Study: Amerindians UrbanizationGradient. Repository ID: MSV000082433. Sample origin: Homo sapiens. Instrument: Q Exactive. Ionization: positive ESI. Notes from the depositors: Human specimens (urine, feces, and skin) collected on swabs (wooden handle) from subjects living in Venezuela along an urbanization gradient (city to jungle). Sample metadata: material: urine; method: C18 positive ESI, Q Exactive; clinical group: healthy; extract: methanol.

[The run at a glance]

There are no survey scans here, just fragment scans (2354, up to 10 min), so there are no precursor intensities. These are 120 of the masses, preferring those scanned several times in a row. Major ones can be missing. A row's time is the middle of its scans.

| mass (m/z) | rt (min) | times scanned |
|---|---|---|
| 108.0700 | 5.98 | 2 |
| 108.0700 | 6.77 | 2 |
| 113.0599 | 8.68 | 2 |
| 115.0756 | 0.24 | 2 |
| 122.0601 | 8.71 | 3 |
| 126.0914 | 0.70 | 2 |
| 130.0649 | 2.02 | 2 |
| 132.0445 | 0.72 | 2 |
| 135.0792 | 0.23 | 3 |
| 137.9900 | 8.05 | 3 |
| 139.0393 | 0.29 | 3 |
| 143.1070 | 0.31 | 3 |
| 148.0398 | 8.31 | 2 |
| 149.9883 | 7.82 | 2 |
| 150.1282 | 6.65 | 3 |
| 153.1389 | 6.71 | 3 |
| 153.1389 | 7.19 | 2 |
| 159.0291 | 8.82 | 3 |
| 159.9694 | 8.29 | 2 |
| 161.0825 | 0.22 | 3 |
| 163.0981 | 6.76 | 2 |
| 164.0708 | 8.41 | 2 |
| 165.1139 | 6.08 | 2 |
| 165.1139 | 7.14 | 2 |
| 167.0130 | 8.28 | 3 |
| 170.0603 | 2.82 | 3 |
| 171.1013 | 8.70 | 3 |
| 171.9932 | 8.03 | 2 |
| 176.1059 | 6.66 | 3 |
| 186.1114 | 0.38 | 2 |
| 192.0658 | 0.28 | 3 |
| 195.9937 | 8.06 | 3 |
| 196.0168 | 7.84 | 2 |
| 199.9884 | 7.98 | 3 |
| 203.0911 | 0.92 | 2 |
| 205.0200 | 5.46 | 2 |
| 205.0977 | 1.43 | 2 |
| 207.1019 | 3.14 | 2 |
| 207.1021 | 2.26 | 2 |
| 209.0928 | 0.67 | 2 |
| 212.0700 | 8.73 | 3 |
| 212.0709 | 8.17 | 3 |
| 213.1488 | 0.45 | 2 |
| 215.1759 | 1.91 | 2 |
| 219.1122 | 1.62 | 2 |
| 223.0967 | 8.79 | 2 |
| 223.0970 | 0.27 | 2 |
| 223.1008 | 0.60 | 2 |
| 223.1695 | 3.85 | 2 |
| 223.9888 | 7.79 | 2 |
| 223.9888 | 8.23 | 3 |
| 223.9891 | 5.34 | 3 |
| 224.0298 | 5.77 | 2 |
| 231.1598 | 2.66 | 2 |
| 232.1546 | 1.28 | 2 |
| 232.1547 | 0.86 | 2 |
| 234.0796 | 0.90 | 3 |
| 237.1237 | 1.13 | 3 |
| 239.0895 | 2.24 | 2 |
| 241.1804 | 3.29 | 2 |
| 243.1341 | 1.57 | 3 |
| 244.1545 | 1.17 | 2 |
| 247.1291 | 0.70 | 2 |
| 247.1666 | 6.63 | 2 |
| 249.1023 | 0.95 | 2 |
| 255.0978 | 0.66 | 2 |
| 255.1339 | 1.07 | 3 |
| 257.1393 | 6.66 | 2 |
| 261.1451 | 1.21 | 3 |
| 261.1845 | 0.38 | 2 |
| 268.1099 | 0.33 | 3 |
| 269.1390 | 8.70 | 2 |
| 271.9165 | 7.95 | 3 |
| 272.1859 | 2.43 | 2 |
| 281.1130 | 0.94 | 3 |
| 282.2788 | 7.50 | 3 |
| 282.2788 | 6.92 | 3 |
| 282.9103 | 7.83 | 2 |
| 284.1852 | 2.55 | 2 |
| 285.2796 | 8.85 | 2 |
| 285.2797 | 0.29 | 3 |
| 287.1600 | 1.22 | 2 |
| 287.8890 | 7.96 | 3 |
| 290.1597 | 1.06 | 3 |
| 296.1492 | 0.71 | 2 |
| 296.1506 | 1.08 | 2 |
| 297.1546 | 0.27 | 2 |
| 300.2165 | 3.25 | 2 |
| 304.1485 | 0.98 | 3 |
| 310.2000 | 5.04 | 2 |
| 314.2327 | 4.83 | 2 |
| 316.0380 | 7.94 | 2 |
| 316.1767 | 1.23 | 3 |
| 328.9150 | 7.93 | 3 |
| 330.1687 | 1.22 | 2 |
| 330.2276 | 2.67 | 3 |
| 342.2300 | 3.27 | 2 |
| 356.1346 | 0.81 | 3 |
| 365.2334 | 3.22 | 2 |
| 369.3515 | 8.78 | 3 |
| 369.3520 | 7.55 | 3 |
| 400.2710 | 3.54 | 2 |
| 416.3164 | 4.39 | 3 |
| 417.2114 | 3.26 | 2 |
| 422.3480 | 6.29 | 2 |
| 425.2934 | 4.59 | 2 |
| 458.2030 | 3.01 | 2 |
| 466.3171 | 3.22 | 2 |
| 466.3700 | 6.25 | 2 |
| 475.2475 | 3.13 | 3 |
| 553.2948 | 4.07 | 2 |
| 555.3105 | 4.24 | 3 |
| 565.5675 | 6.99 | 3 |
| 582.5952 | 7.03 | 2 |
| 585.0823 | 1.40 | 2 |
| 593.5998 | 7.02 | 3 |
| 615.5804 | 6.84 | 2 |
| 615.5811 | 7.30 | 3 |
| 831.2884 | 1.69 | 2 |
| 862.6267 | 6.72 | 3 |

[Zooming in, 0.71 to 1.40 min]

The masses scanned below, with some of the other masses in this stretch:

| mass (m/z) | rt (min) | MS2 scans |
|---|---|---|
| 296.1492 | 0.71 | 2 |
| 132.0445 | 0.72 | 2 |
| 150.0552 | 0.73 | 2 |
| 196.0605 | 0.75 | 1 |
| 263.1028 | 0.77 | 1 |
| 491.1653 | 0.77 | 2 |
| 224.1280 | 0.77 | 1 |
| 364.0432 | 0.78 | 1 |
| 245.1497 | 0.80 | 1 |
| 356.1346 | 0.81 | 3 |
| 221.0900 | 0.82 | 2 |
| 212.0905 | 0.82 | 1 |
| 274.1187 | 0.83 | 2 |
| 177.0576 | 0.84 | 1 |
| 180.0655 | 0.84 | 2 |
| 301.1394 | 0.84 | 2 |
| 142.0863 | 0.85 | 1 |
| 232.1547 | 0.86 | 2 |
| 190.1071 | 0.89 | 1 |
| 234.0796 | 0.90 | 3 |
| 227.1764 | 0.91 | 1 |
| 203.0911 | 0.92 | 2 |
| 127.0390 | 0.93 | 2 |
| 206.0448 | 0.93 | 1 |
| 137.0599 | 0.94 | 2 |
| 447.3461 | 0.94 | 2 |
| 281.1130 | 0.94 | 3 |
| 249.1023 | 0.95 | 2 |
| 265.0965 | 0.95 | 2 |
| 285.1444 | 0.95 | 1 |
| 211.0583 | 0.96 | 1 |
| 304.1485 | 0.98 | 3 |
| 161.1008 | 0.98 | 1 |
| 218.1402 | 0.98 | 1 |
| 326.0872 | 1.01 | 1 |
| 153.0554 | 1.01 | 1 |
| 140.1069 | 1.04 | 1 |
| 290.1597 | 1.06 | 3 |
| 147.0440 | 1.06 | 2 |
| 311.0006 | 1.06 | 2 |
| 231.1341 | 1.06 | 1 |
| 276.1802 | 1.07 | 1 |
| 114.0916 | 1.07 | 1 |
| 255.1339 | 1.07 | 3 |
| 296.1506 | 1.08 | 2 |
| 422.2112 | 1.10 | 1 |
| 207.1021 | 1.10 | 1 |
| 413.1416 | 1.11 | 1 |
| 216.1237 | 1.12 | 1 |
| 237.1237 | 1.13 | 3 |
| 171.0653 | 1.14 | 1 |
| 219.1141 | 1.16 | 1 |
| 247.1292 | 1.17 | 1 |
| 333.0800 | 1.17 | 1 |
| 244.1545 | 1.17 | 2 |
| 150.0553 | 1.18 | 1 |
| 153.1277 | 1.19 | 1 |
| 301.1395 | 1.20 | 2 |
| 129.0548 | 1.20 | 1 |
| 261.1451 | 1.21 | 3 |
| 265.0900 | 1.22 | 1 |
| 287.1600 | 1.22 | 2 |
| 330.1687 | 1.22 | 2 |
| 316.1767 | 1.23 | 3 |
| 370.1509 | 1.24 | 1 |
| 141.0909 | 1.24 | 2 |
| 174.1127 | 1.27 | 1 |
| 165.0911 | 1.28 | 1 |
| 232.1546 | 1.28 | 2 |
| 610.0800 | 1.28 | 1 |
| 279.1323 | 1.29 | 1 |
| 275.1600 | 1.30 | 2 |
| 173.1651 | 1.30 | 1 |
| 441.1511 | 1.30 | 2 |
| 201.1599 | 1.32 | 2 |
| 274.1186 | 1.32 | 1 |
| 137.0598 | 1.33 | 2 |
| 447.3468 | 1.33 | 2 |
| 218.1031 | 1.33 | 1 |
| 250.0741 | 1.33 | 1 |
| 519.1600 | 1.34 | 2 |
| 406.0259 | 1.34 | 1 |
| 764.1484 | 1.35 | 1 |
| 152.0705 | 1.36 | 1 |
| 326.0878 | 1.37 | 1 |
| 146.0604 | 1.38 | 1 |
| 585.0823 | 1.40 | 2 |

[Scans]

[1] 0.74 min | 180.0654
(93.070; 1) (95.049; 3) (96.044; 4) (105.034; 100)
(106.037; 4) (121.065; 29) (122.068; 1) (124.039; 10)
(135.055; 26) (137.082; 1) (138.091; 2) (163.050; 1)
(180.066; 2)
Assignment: [M+H]+ of C9H9NO3, probably Hippuric acid, O=C(O)CNC(=O)c1ccccc1. Likely class: Benzene and substituted derivatives.
Peak formulas, by exact mass:
  96.044 C5H6NO+ (C4H4O2 lost)
  105.034 C7H5O+ benzoyl
  121.065 C8H9O+ (CHNO2 lost)
  124.039 C6H6NO2+ (C3H4O lost)
  180.066 precursor
Candidates for C9H9NO3 [M+H]+, with the chance of each:
  Hippuric acid, O=C(O)CNC(=O)c1ccccc1 (0.89)
  something else (0.11)

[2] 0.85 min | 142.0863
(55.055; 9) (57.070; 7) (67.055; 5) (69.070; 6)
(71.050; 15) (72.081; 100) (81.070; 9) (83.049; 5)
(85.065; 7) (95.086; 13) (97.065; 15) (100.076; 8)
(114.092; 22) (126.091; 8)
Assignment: The ion is C7H12NO2+.
Peak formulas, by exact mass:
  55.055 C4H7+ (C3H5NO2 lost)
  57.070 C4H9+ (C3H3NO2 lost)
  67.055 C5H7+ (C2H5NO2 lost)
  69.070 C5H9+ (C2H3NO2 lost)
  71.050 C4H7O+ (C3H5NO lost)
  72.081 C4H10N+ (C3H2O2 lost)
  81.070 C6H9+ (CH3NO2 lost)
  83.049 C5H7O+ (C2H5NO lost)
  85.065 C5H9O+ (C2H3NO lost)
  97.065 C6H9O+ (CH3NO lost)
  100.076 C5H10NO+ (C2H2O lost)
  114.092 C6H12NO+ (CO lost)

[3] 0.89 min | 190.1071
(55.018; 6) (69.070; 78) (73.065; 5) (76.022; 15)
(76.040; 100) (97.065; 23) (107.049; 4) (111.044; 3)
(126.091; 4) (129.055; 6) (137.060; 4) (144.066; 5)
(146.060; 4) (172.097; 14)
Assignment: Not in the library, but it fragments like 3-hydroxynonanoyl glycine (CCCCCCC(O)CC(=O)NCC(=O)O) offset by -42.0470 = -C3H6. 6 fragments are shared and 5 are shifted. Likely C8H15NO4, observed as [M+H]+. The scaffold is a hypothesis.
Peak formulas, by exact mass:
  55.018 C3H3O+
  69.070 C5H9+
  76.040 C2H6NO2+
  97.065 C6H9O+ (C2H7NO3 lost)
  126.091 C7H12NO+ (CH2O2 + H2O lost)
  172.097 C8H14NO3+ (H2O lost)

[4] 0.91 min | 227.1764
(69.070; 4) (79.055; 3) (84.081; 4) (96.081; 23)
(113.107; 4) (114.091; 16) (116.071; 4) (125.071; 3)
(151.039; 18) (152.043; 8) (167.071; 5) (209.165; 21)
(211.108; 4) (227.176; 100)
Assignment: Ion formula probably C12H23N2O2+.
Peak formulas, by exact mass:
  69.070 C5H9+
  79.055 C6H7+
  84.081 C5H10N+
  96.081 C6H10N+
  113.107 C6H13N2+
  114.091 C6H12NO+
  116.071 C5H10NO2+
  125.071 C6H9N2O+
  209.165 C12H21N2O+ (H2O lost)
  227.176 precursor

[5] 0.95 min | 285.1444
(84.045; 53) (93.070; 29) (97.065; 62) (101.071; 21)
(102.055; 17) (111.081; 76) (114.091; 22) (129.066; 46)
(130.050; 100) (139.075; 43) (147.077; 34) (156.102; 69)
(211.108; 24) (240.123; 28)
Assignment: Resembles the [M+H]+ spectrum of FA 9:2 amide of glutamine (m/z 283.1652); the precursor differs by +O -CH2. (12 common, 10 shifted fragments) Formula C13H20N2O5, [M+H]+. The link is tentative.
Peak formulas, by exact mass:
  84.045 C4H6NO+
  93.070 C7H9+
  97.065 C6H9O+
  101.071 C4H9N2O+
  111.081 C7H11O+
  129.066 C5H9N2O2+
  130.050 C5H8NO3+
  139.075 C8H11O2+
  147.077 C5H11N2O3+
  156.102 C8H14NO2+
  240.123 C12H18NO4+ (CH3NO lost)

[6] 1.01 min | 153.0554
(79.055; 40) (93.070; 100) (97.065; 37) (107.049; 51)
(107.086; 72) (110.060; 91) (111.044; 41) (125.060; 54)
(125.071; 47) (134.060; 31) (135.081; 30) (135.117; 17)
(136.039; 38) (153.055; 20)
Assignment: The ion is C8H9O3+.
Peak formulas, by exact mass:
  79.055 C6H7+ (C2H2O3 lost)
  97.065 C6H9O+ (C2O2 lost)
  107.049 C7H7O+ (CH2O2 lost)
  111.044 C6H7O2+ (C2H2O lost)
  125.060 C7H9O2+ (CO lost)
  153.055 precursor

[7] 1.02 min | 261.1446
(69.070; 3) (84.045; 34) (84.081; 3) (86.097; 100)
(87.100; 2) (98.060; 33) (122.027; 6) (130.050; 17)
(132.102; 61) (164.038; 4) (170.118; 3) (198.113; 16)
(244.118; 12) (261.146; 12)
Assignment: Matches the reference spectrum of gamma-Glutamylleucine. Formula C11H20N2O5, ion [M+H]+, structure CC(C)CC(NC(=O)CCC(N)C(=O)O)C(=O)O. No standard was run, so an isomer is possible. Belongs to Organic acids and derivatives / Carboxylic acids and derivatives.
Peak formulas, by exact mass:
  84.045 C4H6NO+
  86.097 C5H12N+
  130.050 C5H8NO3+
  132.102 C6H14NO2+
  170.118 C9H16NO2+ (C2H5NO3 lost)
  198.113 C10H16NO3+ (CH5NO2 lost)
  244.118 C11H18NO5+ (NH3 lost)
  261.146 precursor

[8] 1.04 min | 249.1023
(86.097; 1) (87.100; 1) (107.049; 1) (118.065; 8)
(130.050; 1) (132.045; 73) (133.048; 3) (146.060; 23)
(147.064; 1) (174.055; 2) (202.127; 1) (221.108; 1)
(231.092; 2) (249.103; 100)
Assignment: The ion is C16H13N2O+. Likely class: Indoles and derivatives.
Peak formulas, by exact mass:
  118.065 C8H8N+
  132.045 C8H6NO+
  146.060 C9H8NO+
  249.103 precursor

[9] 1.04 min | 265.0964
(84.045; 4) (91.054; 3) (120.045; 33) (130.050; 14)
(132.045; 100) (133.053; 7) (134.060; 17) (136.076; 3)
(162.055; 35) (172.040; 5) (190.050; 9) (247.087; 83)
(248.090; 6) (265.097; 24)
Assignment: C16H13N2O2+; most likely C16H12N2O2 as [M+H]+. No structure assigned.
Peak formulas, by exact mass:
  120.045 C7H6NO+
  132.045 C8H6NO+
  134.060 C8H8NO+
  162.055 C9H8NO2+
  172.040 C10H6NO2+ (C6H7N lost)
  247.087 C16H11N2O+ (H2O lost)
  265.097 precursor
Candidates for C16H12N2O2 [M+H]+, with the chance of each:
  2-(3-oxo-1,2-dihydroindol-2-yl)-1,2-dihydroindol-3-one, O=C1c2ccccc2NC1C1Nc2ccccc2C1=O (0.11)
  1-(3-oxo-1,2-dihydroindol-2-yl)-2H-indol-3-one, O=C1CN(C2Nc3ccccc3C2=O)c2ccccc21 (0.03)
  something else (0.86)

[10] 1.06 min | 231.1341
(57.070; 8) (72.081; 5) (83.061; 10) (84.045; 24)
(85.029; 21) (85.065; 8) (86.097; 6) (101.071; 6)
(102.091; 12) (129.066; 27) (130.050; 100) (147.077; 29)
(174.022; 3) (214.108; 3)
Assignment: C10H19N2O4+; most likely C10H18N2O4 as [M+H]+. No structure assigned. Likely class: Carboxylic acids and derivatives.
Peak formulas, by exact mass:
  57.070 C4H9+
  72.081 C4H10N+
  83.061 C4H7N2+
  84.045 C4H6NO+
  85.029 C4H5O2+
  85.065 C5H9O+
  86.097 C5H12N+
  101.071 C4H9N2O+
  102.091 C5H12NO+
  129.066 C5H9N2O2+
  130.050 C5H8NO3+
  147.077 C5H11N2O3+ (C5H8O lost)
Candidates for C10H18N2O4 [M+H]+, with the chance of each:
  valerylglutamine, CCCCC(=O)NC(CCC(N)=O)C(=O)O (0.21)
  isovalerylglutamine, CC(C)CC(=O)NC(CCC(N)=O)C(=O)O (0.06)
  something else (0.73)

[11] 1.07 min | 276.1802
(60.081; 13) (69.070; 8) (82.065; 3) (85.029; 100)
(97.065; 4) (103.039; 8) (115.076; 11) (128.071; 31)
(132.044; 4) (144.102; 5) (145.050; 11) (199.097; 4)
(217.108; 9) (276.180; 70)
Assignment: Fragments are those of a acylcarnitine. Mass fits CAR 6:0;O, C13H25NO5, as [M+H]+.
Peak formulas, by exact mass:
  60.081 C3H10N+
  69.070 C5H9+
  85.029 C4H5O2+
  97.065 C6H9O+
  103.039 C4H7O3+
  115.076 C6H11O2+
  128.071 C6H10NO2+
  132.044 C8H6NO+
  144.102 C7H14NO2+
  145.050 C6H9O4+
  217.108 C10H17O5+ (C3H9N lost)
  276.180 precursor

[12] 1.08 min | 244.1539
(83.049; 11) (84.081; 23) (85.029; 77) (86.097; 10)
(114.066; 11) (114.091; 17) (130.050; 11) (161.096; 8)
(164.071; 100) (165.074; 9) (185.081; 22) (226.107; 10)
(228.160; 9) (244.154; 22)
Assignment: [M+H]+ of CAR 5:1, C12H21NO4 (rule-based lipid annotation).
Peak formulas, by exact mass:
  83.049 C5H7O+
  84.081 C5H10N+
  85.029 C4H5O2+
  86.097 C5H12N+
  114.091 C6H12NO+
  130.050 C5H8NO3+
  161.096 C11H13O+
  164.071 C9H10NO2+
  185.081 C9H13O4+ (C3H9N lost)
  244.154 precursor

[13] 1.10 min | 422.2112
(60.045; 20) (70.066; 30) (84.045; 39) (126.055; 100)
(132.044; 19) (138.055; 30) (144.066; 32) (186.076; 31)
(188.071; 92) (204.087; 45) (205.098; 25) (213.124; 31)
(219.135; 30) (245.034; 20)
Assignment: C17H32N3O9+; most likely C17H31N3O9 as [M+H]+. No structure assigned.
Peak formulas, by exact mass:
  60.045 C2H6NO+
  70.066 C4H8N+
  84.045 C4H6NO+
  126.055 C6H8NO2+
  132.044 C8H6NO+
  138.055 C7H8NO2+
  144.066 C6H10NO3+
  186.076 C8H12NO4+
  188.071 C11H10NO2+
  204.087 C8H14NO5+
  205.098 C11H13N2O2+
  213.124 C10H17N2O3+
  219.135 C9H19N2O4+
Candidates for C17H31N3O9 [M+H]+, with the chance of each:
  CC(=O)NC1C(OCC(N)C(=O)NC(CC(C)C)C(=O)O)OC(CO)C(O)C1O (in silico) (0.06)
  CCC(C)C(NC(=O)C(N)COC1OC(CO)C(O)C(O)C1NC(C)=O)C(=O)O (in silico) (0.04)
  something else (0.90)

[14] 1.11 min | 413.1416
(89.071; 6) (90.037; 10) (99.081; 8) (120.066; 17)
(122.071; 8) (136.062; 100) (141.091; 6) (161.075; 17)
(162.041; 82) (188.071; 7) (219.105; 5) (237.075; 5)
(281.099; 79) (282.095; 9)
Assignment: C15H20N6O8, [M+H]+: N6-Threonylcarbamoyladenosine or an isomer (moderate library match). CC(O)C(NC(=O)Nc1ncnc2c1ncn2C1OC(CO)C(O)C1O)C(=O)O. Compound class: Nucleosides, nucleotides, and analogues > Purine nucleosides.
Peak formulas, by exact mass:
  120.066 C4H10NO3+
  136.062 C5H6N5+
  162.041 C6H4N5O+
  281.099 C10H13N6O4+

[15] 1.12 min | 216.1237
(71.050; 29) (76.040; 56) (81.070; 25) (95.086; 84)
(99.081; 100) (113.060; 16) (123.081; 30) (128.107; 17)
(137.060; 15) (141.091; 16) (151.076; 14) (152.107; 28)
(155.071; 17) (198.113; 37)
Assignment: C10H18NO4+; most likely C10H17NO4 as [M+H]+. No structure assigned. Likely class: Carboxylic acids and derivatives.
Peak formulas, by exact mass:
  71.050 C4H7O+
  76.040 C2H6NO2+
  81.070 C6H9+
  95.086 C7H11+
  99.081 C6H11O+
  113.060 C6H9O2+
  123.081 C8H11O+ (C2H7NO3 lost)
  128.107 C7H14NO+ (C3H4O3 lost)
  137.060 C8H9O2+
  141.091 C8H13O2+ (C2H5NO2 lost)
  151.076 C9H11O2+
  152.107 C9H14NO+ (CH2O2 + H2O lost)
  155.071 C8H11O3+ (C2H7NO lost)
  198.113 C10H16NO3+ (H2O lost)

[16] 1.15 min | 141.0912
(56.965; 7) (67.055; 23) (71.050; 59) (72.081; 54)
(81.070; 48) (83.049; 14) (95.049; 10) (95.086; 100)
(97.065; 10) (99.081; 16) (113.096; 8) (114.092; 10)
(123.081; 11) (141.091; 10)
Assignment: The ion is C8H13O2+.
Peak formulas, by exact mass:
  67.055 C5H7+ (C3H6O2 lost)
  71.050 C4H7O+ (C4H6O lost)
  81.070 C6H9+ (C2H4O2 lost)
  83.049 C5H7O+ (C3H6O lost)
  95.049 C6H7O+ (C2H6O lost)
  95.086 C7H11+ (CH2O2 lost)
  97.065 C6H9O+ (C2H4O lost)
  99.081 C6H11O+ (C2H2O lost)
  113.096 C7H13O+ (CO lost)
  123.081 C8H11O+ (H2O lost)
  141.091 precursor

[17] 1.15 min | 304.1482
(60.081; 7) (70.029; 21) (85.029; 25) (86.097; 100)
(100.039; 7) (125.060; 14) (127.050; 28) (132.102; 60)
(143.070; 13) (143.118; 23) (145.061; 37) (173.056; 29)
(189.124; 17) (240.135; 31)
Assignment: C12H22N3O6+; most likely C12H21N3O6 as [M+H]+. No structure assigned. Likely class: Polypeptides.
Peak formulas, by exact mass:
  60.081 C3H10N+
  70.029 C3H4NO+
  85.029 C4H5O2+
  86.097 C5H12N+
  100.039 C4H6NO2+
  125.060 C7H9O2+
  127.050 C5H7N2O2+
  132.102 C6H14NO2+
  143.070 C7H11O3+
  143.118 C7H15N2O+
  145.061 C5H9N2O3+
  173.056 C6H9N2O4+
  189.124 C8H17N2O3+
  240.135 C11H18N3O3+ (CH2O2 + H2O lost)
Candidates for C12H21N3O6 [M+H]+, with the chance of each:
  Asp-Gly-Leu, CC(C)CC(NC(=O)CNC(=O)C(N)CC(=O)O)C(=O)O (0.16)
  Asp-Gly-Ile, CCC(C)C(NC(=O)CNC(=O)C(N)CC(=O)O)C(=O)O (0.09)
  something else (0.75)

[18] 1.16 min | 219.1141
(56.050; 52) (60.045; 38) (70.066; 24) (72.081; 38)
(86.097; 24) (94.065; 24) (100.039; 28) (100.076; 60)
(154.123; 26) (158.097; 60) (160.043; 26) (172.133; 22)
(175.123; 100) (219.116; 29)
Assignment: The ion is C12H15N2O2+.
Peak formulas, by exact mass:
  56.050 C3H6N+
  60.045 C2H6NO+
  70.066 C4H8N+
  72.081 C4H10N+
  94.065 C6H8N+
  100.039 C4H6NO2+
  100.076 C5H10NO+
  158.097 C11H12N+ (CH3NO2 lost)
  175.123 C11H15N2+ (CO2 lost)

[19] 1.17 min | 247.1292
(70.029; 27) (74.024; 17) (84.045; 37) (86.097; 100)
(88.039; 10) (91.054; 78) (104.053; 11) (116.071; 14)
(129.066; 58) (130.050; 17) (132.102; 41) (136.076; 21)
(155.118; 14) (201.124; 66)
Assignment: C10H19N2O5+; most likely C10H18N2O5 as [M+H]+. No structure assigned.
Peak formulas, by exact mass:
  70.029 C3H4NO+
  74.024 C2H4NO2+
  84.045 C4H6NO+
  86.097 C5H12N+
  88.039 C3H6NO2+
  91.054 C7H7+
  116.071 C5H10NO2+
  129.066 C5H9N2O2+
  130.050 C5H8NO3+
  132.102 C6H14NO2+
  136.076 C8H10NO+
  155.118 C8H15N2O+ (C2H4O4 lost)
  201.124 C9H17N2O3+ (CH2O2 lost)
Candidates for C10H18N2O5 [M+H]+, with the chance of each:
  Asp-Ile, CCC(C)C(NC(=O)C(N)CC(=O)O)C(=O)O (0.07)
  beta-Asp-Ile, CCC(C)C(NC(=O)CC(N)C(=O)O)C(=O)O (0.03)
  beta-Aspartylleucine, CC(C)CC(NC(=O)CC(N)C(=O)O)C(=O)O (0.03)
  something else (0.87)

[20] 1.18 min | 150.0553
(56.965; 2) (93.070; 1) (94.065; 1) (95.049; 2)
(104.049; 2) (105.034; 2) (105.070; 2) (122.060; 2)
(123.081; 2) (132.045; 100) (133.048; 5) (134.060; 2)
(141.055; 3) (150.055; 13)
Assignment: The ion is C8H8NO2+.
Peak formulas, by exact mass:
  132.045 C8H6NO+ (H2O lost)
  150.055 precursor

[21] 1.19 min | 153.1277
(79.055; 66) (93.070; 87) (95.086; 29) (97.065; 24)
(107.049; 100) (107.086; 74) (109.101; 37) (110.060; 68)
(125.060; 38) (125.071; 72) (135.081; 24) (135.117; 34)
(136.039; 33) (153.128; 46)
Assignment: The ion is C10H17O+.
Peak formulas, by exact mass:
  79.055 C6H7+ (C4H10O lost)
  93.070 C7H9+ (C3H8O lost)
  95.086 C7H11+ (C3H6O lost)
  97.065 C6H9O+ (C4H8 lost)
  107.086 C8H11+ (C2H6O lost)
  109.101 C8H13+ (C2H4O lost)
  135.117 C10H15+ (H2O lost)
  153.128 precursor
Candidates for C10H16O [M+H]+, with the chance of each:
  Perillyl alcohol, C=C(C)C1CC=C(CO)CC1 (0.25)
  Pulegone, CC(C)=C1CCC(C)CC1=O (0.13)
  dihydrocarvone, C=C(C)C1CCC(C)C(=O)C1 (0.06)
  something else (0.56)

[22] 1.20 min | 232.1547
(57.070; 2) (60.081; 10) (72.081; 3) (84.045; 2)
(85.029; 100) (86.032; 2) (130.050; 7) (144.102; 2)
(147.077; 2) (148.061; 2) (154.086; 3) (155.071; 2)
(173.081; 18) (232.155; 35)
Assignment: The ion is C11H22NO4+. Likely class: Fatty Acyls.
Peak formulas, by exact mass:
  60.081 C3H10N+
  85.029 C4H5O2+
  130.050 C5H8NO3+
  173.081 C8H13O4+ (C3H9N lost)
  232.155 precursor

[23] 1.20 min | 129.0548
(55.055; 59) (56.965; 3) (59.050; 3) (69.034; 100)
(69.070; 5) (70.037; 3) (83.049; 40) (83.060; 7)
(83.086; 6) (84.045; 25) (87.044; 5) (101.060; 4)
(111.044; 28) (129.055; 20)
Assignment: The ion is C6H9O3+.
Peak formulas, by exact mass:
  55.055 C4H7+ (C2H2O3 lost)
  69.034 C4H5O+ (C2H4O2 lost)
  83.049 C5H7O+ (CH2O2 lost)
  87.044 C4H7O2+ (C2H2O lost)
  111.044 C6H7O2+ (H2O lost)
  129.055 precursor

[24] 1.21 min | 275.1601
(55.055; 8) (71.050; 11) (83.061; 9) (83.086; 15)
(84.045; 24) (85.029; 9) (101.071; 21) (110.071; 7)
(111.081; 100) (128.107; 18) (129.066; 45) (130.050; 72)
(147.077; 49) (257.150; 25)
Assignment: C12H23N2O5+; most likely C12H22N2O5 as [M+H]+. No structure assigned. Likely class: Carboxylic acids and derivatives.
Peak formulas, by exact mass:
  55.055 C4H7+
  71.050 C4H7O+
  83.061 C4H7N2+
  83.086 C6H11+
  84.045 C4H6NO+
  85.029 C4H5O2+
  101.071 C4H9N2O+
  111.081 C7H11O+
  128.107 C7H14NO+
  129.066 C5H9N2O2+
  130.050 C5H8NO3+
  147.077 C5H11N2O3+
  257.150 C12H21N2O4+ (H2O lost)

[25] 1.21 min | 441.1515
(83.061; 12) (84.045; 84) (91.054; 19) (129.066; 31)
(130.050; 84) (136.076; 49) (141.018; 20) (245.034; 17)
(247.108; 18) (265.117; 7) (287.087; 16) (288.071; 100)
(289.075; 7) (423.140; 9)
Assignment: C19H25N2O10+; most likely C19H24N2O10 as [M+H]+. No structure assigned. Likely class: Carboxylic acids and derivatives.
Peak formulas, by exact mass:
  83.061 C4H7N2+
  84.045 C4H6NO+
  91.054 C7H7+
  129.066 C5H9N2O2+
  130.050 C5H8NO3+
  136.076 C8H10NO+
  141.018 C6H5O4+
  245.034 C12H7NO5+•
  247.108 C13H15N2O3+
  265.117 C13H17N2O4+
  287.087 C11H15N2O7+
  288.071 C11H14NO8+
  423.140 C19H23N2O9+ (H2O lost)
Candidates for C19H24N2O10 [M+H]+, with the chance of each:
  NC(=O)CCC(NC(=O)Cc1ccccc1)C(=O)OC1OC(C(=O)O)C(O)C(O)C1O (in silico) (0.13)
  something else (0.87)

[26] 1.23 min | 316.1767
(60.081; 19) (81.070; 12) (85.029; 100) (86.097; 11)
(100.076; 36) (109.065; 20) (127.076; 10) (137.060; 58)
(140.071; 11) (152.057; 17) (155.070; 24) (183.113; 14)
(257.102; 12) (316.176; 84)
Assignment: Level 3: CAR 8:2;O2 | C15H25NO6 | [M+H]+. The places of the oxygens and of any double bond are not determined.
Peak formulas, by exact mass:
  60.081 C3H10N+
  81.070 C6H9+
  85.029 C4H5O2+
  86.097 C5H12N+
  100.076 C5H10NO+
  109.065 C7H9O+
  127.076 C7H11O2+
  137.060 C8H9O2+
  140.071 C7H10NO2+
  155.070 C8H11O3+
  257.102 C12H17O6+ (C3H9N lost)
  316.176 precursor

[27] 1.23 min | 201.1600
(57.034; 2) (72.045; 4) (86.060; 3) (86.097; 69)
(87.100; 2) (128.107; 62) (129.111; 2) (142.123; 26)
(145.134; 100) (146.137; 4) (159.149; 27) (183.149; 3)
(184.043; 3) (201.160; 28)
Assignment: [M+H]+ of C10H20N2O2; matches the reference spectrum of CCC(=O)NCCCCCNC(C)=O.
Peak formulas, by exact mass:
  57.034 C3H5O+
  72.045 C3H6NO+
  86.060 C4H8NO+
  86.097 C5H12N+
  128.107 C7H14NO+ (C3H7NO lost)
  142.123 C8H16NO+ (piece *CCCCCNC(=O)CC)
  145.134 C7H17N2O+ (piece *NCCCCCNC(C)=O)
  159.149 C8H19N2O+ (C2H2O lost)
  183.149 C10H19N2O+ (H2O lost)
  201.160 precursor

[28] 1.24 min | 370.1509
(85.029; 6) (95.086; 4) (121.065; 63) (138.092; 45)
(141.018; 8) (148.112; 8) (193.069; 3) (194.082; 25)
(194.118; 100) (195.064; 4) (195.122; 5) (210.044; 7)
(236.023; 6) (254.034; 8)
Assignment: C17H24NO8+; most likely C17H23NO8 as [M+H]+. No structure assigned. Likely class: Organooxygen compounds.
Peak formulas, by exact mass:
  85.029 C4H5O2+
  95.086 C7H11+
  121.065 C8H9O+
  138.092 C8H12NO+
  141.018 C6H5O4+
  148.112 C10H14N+
  194.082 C10H12NO3+
  194.118 C11H16NO2+
Candidates for C17H23NO8 [M+H]+, with the chance of each:
  CCC(=O)NCCc1ccc(OC2OC(C(=O)O)C(O)C(O)C2O)cc1 (in silico) (0.22)
  something else (0.78)

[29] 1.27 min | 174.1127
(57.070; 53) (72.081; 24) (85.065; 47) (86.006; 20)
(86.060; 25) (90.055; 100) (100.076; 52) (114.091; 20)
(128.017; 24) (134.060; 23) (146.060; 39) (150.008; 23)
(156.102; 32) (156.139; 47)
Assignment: C8H16NO3+; most likely C8H15NO3 as [M+H]+. No structure assigned.
Peak formulas, by exact mass:
  57.070 C4H9+
  72.081 C4H10N+
  85.065 C5H9O+ (C3H7NO2 lost)
  86.060 C4H8NO+ (C4H8O2 lost)
  90.055 C3H8NO2+ (C5H8O lost)
  100.076 C5H10NO+ (C3H6O2 lost)
  114.091 C6H12NO+ (C2H4O2 lost)
  156.102 C8H14NO2+ (H2O lost)

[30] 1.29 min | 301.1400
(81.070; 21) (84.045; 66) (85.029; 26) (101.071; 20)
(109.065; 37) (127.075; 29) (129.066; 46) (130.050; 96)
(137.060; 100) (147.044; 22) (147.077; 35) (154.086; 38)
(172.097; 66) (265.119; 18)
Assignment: C13H21N2O6+; most likely C13H20N2O6 as [M+H]+. No structure assigned. Likely class: Carboxylic acids and derivatives.
Peak formulas, by exact mass:
  81.070 C6H9+
  84.045 C4H6NO+
  85.029 C4H5O2+
  101.071 C4H9N2O+
  109.065 C7H9O+
  127.075 C7H11O2+
  129.066 C5H9N2O2+
  130.050 C5H8NO3+
  137.060 C8H9O2+
  147.044 C9H7O2+
  147.077 C5H11N2O3+
  154.086 C8H12NO2+
  172.097 C8H14NO3+
  265.119 C13H17N2O4+ (2 H2O lost)

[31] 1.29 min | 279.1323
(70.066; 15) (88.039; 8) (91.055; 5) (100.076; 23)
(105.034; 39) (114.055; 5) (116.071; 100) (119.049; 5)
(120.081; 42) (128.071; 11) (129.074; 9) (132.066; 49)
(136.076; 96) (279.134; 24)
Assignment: Ion formula probably C14H19N2O4+.
Peak formulas, by exact mass:
  70.066 C4H8N+
  88.039 C3H6NO2+
  91.055 C7H7+
  100.076 C5H10NO+
  105.034 C7H5O+
  114.055 C5H8NO2+
  116.071 C5H10NO2+
  119.049 C8H7O+
  120.081 C8H10N+
  128.071 C6H10NO2+
  132.066 C5H10NO3+
  136.076 C8H10NO+
  279.134 precursor
Candidates for C14H18N2O4 [M+H]+, with the chance of each:
  NC(Cc1ccccc1)C(=O)N1CC(O)CC1C(=O)O (0.30)
  something else (0.70)

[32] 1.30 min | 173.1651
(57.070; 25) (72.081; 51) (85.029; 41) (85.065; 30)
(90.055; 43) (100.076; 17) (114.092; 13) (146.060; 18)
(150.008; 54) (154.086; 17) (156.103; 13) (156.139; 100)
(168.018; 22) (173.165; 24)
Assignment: C9H21N2O+; most likely C9H20N2O as [M+H]+. No structure assigned. Much of the strong signal is not assigned to this ion.

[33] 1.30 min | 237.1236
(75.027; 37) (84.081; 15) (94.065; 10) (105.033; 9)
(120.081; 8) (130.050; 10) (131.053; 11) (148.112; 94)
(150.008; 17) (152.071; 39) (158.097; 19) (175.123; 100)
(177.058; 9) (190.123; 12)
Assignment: The ion is C12H17N2O3+.
Peak formulas, by exact mass:
  84.081 C5H10N+
  94.065 C6H8N+
  105.033 C7H5O+
  120.081 C8H10N+
  130.050 C5H8NO3+
  148.112 C10H14N+ (C2H3NO3 lost)
  152.071 C8H10NO2+ (C4H7NO lost)
  158.097 C11H12N+ (CH5NO3 lost)
  175.123 C11H15N2+ (CH2O3 lost)

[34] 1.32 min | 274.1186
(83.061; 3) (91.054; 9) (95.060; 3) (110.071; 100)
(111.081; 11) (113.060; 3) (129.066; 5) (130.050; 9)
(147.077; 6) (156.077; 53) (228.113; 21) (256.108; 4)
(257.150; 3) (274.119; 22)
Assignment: Level 2: C14H15N3O3 | [M+H]+ | O=C(Cc1ccccc1)NC(Cc1cnc[nH]1)C(=O)O.
Peak formulas, by exact mass:
  83.061 C4H7N2+ (piece *Cc1cnc[nH]1)
  91.054 C7H7+ benzyl/tropylium
  95.060 C5H7N2+
  110.071 C5H8N3+ histidine immonium
  156.077 C6H10N3O2+ (piece *NC(Cc1cnc[nH]1)C(=O)O)
  228.113 C13H14N3O+ (CH2O2 lost)
  256.108 C14H14N3O2+ (H2O lost)
  274.119 precursor

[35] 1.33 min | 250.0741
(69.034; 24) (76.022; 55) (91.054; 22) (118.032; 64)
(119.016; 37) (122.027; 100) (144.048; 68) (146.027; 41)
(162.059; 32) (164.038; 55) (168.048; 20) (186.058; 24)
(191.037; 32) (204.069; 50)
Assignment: C9H16NO5S+; most likely C9H15NO5S as [M+H]+. No structure assigned. Likely class: Carboxylic acids and derivatives.
Peak formulas, by exact mass:
  69.034 C4H5O+
  76.022 C2H6NS+
  91.054 C7H7+
  118.032 C4H8NOS+
  119.016 C4H7O2S+
  122.027 C3H8NO2S+
  144.048 C6H10NOS+
  146.027 C5H8NO2S+
  162.059 C6H12NO2S+ (C3H4O3 lost)
  164.038 C5H10NO3S+ (C4H6O2 lost)
  168.048 C8H10NOS+
  186.058 C8H12NO2S+ (CH2O2 + H2O lost)
  191.037 C7H11O4S+ (C2H5NO lost)
  204.069 C8H14NO3S+ (CH2O2 lost)
Candidates for C9H15NO5S [M+H]+, with the chance of each:
  CC(=O)NC(CSCC(C)C(=O)O)C(=O)O (0.35)
  3-[(2R)-2-acetamido-2-carboxyethyl]sulfanylbutanoic acid, CC(=O)NC(CSC(C)CC(=O)O)C(=O)O (0.26)
  something else (0.39)

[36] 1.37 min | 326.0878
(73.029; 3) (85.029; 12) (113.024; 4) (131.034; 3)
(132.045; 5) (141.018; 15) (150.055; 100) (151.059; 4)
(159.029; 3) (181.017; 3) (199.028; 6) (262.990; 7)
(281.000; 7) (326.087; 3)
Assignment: C14H16NO8+; most likely C14H15NO8 as [M+H]+. No structure assigned. Likely class: Organooxygen compounds.
Peak formulas, by exact mass:
  85.029 C4H5O2+
  113.024 C5H5O3+
  132.045 C8H6NO+
  141.018 C6H5O4+
  150.055 C8H8NO2+
  326.087 precursor

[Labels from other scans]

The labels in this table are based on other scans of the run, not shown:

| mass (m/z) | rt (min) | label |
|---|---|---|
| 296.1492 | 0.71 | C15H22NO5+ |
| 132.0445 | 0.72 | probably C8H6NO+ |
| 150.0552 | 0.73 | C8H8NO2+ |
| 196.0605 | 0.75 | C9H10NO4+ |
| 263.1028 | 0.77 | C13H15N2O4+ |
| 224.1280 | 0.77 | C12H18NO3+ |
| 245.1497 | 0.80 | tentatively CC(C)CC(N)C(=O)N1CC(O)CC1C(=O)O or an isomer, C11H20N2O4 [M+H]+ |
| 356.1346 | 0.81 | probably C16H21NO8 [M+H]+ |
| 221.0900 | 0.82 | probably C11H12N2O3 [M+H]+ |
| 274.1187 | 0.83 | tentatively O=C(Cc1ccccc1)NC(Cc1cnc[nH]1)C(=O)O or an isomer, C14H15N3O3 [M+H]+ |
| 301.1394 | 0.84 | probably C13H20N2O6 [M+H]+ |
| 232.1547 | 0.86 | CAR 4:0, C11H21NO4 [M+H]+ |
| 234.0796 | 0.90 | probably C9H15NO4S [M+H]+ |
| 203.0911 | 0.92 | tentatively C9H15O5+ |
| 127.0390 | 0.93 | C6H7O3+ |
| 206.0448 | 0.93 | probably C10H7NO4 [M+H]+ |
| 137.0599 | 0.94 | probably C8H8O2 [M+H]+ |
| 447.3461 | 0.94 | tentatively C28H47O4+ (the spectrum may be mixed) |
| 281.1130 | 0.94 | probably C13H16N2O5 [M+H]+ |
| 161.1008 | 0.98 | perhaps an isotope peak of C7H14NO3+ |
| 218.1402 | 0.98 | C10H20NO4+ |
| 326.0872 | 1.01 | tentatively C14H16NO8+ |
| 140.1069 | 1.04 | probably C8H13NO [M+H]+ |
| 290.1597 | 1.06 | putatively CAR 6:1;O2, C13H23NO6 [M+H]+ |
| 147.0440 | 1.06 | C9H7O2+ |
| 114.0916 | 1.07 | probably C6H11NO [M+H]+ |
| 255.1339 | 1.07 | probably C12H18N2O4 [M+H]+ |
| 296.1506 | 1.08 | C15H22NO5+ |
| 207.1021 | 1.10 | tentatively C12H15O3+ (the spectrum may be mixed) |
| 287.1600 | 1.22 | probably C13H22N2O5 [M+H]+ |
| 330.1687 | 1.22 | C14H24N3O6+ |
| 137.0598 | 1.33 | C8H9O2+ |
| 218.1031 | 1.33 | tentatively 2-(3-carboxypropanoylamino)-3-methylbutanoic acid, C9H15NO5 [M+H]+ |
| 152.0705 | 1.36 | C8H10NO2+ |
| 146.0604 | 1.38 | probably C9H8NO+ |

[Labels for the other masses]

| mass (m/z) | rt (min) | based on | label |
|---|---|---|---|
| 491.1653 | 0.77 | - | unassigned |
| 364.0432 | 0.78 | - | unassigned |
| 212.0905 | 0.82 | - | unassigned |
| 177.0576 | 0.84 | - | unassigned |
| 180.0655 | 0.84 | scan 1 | likely Hippuric acid, C9H9NO3 [M+H]+ |
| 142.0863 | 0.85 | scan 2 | C7H12NO2+ |
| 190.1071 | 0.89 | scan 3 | probably C8H15NO4 [M+H]+ |
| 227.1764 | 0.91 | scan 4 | tentatively C12H23N2O2+ |
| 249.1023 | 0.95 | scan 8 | C16H13N2O+ |
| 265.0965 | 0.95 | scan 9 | probably C16H12N2O2 [M+H]+ |
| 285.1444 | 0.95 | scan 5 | probably C13H20N2O5 [M+H]+ |
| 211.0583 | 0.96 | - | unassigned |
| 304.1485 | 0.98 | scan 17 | probably C12H21N3O6 [M+H]+ |
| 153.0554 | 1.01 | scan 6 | C8H9O3+ |
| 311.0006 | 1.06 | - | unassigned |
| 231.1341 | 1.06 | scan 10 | probably C10H18N2O4 [M+H]+ |
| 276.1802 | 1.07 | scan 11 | CAR 6:0;O, C13H25NO5 [M+H]+ |
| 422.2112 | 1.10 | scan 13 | probably C17H31N3O9 [M+H]+ |
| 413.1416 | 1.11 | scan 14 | tentatively N6-Threonylcarbamoyladenosine or an isomer, C15H20N6O8 [M+H]+ |
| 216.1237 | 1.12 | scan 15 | probably C10H17NO4 [M+H]+ |
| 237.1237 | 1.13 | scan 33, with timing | probably [M+H-H2O]+ of the molecule that gives 255.1339 (C12H18N2O4) |
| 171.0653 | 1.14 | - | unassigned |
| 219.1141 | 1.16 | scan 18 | C12H15N2O2+ |
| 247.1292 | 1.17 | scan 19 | probably C10H18N2O5 [M+H]+ |
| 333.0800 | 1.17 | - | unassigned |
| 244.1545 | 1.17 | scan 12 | CAR 5:1, C12H21NO4 [M+H]+ |
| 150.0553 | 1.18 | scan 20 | C8H8NO2+ |
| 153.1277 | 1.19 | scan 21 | C10H17O+ |
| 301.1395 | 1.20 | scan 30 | probably C13H20N2O6 [M+H]+ |
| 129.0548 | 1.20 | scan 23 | C6H9O3+ |
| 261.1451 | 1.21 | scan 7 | putatively gamma-Glutamylleucine or an isomer, C11H20N2O5 [M+H]+ |
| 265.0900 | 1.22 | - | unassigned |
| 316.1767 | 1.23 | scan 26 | CAR 8:2;O2, C15H25NO6 [M+H]+ |
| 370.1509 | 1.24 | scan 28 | probably C17H23NO8 [M+H]+ |
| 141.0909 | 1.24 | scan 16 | C8H13O2+ |
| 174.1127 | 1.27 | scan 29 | probably C8H15NO3 [M+H]+ |
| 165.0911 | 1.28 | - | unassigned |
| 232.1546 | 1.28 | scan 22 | C11H22NO4+ |
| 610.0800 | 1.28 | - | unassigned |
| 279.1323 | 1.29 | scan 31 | tentatively C14H19N2O4+ |
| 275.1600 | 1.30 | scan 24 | probably C12H22N2O5 [M+H]+ |
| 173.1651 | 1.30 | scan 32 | probably C9H20N2O [M+H]+ (the spectrum may be mixed) |
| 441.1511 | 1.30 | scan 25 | probably C19H24N2O10 [M+H]+ |
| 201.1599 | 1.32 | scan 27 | putatively CCC(=O)NCCCCCNC(C)=O, C10H20N2O2 [M+H]+ |
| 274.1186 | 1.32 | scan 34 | putatively O=C(Cc1ccccc1)NC(Cc1cnc[nH]1)C(=O)O, C14H15N3O3 [M+H]+ |
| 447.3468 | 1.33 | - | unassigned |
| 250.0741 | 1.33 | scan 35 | probably C9H15NO5S [M+H]+ |
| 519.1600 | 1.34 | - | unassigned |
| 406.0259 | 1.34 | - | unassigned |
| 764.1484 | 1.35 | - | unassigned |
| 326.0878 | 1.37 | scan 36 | probably C14H15NO8 [M+H]+ |
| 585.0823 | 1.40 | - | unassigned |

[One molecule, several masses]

- At 1.07 min, 2 masses probably come from one molecule, C12H18N2O4: 255.1339 [M+H]+ and 237.1237 [M+H-H2O]+.